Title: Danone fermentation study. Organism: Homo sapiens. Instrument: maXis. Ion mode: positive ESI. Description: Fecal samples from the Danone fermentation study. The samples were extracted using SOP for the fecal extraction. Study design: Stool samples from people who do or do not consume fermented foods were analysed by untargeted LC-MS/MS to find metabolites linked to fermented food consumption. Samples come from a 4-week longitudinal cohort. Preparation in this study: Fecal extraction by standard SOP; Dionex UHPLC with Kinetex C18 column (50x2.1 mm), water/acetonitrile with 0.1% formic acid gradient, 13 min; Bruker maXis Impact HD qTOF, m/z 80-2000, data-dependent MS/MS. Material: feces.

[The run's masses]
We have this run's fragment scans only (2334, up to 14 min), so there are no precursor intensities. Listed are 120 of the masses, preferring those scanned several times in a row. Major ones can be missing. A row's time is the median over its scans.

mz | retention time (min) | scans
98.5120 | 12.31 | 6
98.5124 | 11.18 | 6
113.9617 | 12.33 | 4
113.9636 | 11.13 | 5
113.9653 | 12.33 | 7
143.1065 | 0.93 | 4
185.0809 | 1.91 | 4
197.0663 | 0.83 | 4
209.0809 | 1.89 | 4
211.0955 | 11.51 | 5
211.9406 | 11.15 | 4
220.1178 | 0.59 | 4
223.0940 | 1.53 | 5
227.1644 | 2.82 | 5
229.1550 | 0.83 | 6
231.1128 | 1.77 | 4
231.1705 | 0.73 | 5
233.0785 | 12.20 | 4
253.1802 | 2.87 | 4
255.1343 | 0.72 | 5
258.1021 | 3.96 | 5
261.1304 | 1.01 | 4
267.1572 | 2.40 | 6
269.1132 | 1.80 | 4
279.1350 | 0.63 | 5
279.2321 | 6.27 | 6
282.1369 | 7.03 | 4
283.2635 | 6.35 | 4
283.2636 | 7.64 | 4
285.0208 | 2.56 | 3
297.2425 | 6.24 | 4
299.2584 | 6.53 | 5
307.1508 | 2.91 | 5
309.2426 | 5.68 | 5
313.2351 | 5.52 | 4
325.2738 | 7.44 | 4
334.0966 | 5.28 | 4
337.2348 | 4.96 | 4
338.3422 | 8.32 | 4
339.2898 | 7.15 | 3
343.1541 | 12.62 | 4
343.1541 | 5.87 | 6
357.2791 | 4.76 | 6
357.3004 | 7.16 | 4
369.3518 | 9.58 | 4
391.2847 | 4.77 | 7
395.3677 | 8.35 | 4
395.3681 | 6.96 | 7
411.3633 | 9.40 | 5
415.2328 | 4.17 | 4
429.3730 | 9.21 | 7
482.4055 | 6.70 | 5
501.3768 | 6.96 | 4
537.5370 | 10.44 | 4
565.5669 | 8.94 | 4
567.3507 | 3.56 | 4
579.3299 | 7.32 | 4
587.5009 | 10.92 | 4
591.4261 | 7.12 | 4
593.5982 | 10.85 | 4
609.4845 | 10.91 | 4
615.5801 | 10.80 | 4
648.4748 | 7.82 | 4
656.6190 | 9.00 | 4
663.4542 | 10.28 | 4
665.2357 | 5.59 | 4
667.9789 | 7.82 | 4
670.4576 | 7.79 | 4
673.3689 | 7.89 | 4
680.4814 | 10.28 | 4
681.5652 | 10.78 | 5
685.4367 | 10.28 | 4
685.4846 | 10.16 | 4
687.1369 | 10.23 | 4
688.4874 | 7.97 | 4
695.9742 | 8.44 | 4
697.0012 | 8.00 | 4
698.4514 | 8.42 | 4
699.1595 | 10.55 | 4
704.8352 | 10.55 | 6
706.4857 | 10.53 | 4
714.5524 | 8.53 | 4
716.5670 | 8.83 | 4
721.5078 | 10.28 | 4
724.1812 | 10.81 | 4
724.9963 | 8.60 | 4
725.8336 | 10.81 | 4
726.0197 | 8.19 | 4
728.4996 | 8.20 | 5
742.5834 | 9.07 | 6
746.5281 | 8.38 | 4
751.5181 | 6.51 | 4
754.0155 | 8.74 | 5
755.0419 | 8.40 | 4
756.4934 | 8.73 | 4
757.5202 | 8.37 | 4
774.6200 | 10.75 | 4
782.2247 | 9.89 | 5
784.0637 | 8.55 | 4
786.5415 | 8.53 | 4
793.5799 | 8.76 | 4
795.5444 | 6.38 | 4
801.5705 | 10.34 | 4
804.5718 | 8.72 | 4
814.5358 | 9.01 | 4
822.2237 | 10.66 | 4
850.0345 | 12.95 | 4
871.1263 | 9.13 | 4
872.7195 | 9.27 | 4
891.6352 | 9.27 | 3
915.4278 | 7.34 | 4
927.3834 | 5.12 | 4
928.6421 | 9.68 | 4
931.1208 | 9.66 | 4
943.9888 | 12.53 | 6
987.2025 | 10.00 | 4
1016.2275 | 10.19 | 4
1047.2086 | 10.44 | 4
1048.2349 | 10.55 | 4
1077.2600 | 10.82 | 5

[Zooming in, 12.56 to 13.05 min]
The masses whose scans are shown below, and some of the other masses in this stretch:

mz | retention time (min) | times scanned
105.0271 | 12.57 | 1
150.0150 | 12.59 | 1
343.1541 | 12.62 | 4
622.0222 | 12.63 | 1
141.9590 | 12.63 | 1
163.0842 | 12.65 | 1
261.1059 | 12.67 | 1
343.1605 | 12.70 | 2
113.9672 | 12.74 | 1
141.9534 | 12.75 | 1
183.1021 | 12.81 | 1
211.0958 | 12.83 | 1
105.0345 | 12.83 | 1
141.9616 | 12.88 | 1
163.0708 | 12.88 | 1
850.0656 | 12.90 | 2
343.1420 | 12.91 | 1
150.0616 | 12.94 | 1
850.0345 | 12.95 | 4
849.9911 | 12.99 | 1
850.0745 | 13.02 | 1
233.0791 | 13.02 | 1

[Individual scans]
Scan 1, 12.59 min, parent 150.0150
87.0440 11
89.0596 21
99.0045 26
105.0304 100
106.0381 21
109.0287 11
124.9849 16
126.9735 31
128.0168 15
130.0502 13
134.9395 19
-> No confident match or formula.

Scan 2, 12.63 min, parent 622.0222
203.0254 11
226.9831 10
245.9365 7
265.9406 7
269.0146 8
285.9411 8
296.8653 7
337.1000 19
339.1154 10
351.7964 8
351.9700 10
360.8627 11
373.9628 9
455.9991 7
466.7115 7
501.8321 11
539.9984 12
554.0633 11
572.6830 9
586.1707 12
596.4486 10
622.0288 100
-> Reads as inorganic or metal-containing ion. Estimated probability 0.65.

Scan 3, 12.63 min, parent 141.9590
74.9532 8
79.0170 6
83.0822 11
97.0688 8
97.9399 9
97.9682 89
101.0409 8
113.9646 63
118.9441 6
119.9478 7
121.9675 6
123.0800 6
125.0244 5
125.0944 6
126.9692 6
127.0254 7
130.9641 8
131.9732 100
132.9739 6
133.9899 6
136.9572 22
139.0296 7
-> Reads as inorganic or metal-containing ion. Estimated probability 0.80.

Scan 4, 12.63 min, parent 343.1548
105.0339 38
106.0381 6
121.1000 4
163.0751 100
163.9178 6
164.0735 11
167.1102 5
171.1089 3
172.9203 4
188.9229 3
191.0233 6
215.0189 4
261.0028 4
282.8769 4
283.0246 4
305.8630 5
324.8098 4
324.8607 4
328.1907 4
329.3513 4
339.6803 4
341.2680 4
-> [M+H]+ of C20H22O5; a weak lead is Di(propylene glycol) dibenzoate, CC(COCC(C)OC(=O)c1ccccc1)OC(=O)c1ccccc1 or something close to it. A better scan would help confirm this. Estimated probability 0.68.
Peak assignments: 105.0339 = C7H5O+ | 163.0751 = C10H11O2+
Possible structures for C20H22O5 [M+H]+ (probability): 0.46 Di(propylene glycol) dibenzoate, CC(COCC(C)OC(=O)c1ccccc1)OC(=O)c1ccccc1 | 0.06 2-(2-benzoyloxypropoxy)propyl benzoate, CC(COC(=O)c1ccccc1)OCC(C)OC(=O)c1ccccc1 | 0.05 3-(3-benzoyloxypropoxy)propyl benzoate, O=C(OCCCOCCCOC(=O)c1ccccc1)c1ccccc1 | 0.43 other

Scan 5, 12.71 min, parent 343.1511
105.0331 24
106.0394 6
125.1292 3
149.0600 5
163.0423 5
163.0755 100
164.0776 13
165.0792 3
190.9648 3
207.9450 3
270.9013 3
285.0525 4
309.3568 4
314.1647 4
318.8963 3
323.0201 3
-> No annotation.

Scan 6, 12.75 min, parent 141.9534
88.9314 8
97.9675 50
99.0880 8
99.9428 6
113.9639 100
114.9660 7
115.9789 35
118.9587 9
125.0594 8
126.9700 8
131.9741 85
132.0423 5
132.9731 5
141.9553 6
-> Reads as inorganic or metal-containing ion. Estimated probability 0.80.

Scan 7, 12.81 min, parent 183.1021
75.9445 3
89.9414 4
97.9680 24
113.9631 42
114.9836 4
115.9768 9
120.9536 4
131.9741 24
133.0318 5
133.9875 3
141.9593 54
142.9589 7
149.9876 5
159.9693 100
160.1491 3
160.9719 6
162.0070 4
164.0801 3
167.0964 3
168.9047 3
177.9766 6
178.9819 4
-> Reads as inorganic or metal-containing ion. Estimated probability 0.80.

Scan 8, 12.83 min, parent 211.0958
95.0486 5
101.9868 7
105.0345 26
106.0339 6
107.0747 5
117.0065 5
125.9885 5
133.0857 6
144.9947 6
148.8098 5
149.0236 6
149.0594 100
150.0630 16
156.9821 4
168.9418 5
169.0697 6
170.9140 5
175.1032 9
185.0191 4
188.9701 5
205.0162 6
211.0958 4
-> [M+H]+ of C11H14O4, probably 2-(2-Hydroxyethoxy)ethyl benzoate, O=C(OCCOCCO)c1ccccc1. Estimated probability 0.77. Class: Benzene and substituted derivatives. A better scan would help confirm this.
Peak assignments: 95.0486 = C6H7O+ | 105.0345 = C7H5O+ benzoyl | 149.0236 = C8H5O3+ | 149.0594 = C9H9O2+ (piece *CCOC(=O)c1ccccc1) | 211.0958 = C11H15O4+ precursor
Possible structures for C11H14O4 [M+H]+ (probability): 0.77 2-(2-Hydroxyethoxy)ethyl benzoate, O=C(OCCOCCO)c1ccccc1 | 0.23 other

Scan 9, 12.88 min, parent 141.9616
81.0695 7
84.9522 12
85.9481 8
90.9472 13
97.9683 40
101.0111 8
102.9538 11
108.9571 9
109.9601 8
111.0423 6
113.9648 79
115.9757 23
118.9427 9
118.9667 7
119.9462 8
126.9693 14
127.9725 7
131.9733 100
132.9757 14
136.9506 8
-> Reads as inorganic or metal-containing ion. Estimated probability 0.80.

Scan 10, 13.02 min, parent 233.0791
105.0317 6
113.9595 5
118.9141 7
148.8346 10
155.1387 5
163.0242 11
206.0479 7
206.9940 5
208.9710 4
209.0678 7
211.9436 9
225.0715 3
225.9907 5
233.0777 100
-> The ion is C11H14NaO4+. This ion alone may not settle the call.

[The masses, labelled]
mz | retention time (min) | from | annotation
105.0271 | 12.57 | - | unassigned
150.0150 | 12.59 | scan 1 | unassigned
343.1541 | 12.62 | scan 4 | tentatively Di(propylene glycol) dibenzoate or an isomer, C20H22O5 [M+H]+, usually a lab contaminant
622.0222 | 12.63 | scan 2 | probably an inorganic or metal-containing ion
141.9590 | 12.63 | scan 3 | probably an inorganic or metal-containing ion
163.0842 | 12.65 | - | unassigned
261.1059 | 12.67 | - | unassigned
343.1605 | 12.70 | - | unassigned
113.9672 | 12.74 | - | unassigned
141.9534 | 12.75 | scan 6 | probably an inorganic or metal-containing ion
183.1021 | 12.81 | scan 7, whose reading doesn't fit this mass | unassigned
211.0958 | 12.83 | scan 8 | likely 2-(2-Hydroxyethoxy)ethyl benzoate, C11H14O4 [M+H]+, usually a lab contaminant
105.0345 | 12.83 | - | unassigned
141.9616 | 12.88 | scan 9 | probably an inorganic or metal-containing ion
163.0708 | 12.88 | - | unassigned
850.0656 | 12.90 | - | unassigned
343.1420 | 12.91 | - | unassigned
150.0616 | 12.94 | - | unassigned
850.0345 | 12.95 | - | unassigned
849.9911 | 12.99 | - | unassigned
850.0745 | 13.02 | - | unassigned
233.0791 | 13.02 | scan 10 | probably C11H14NaO4+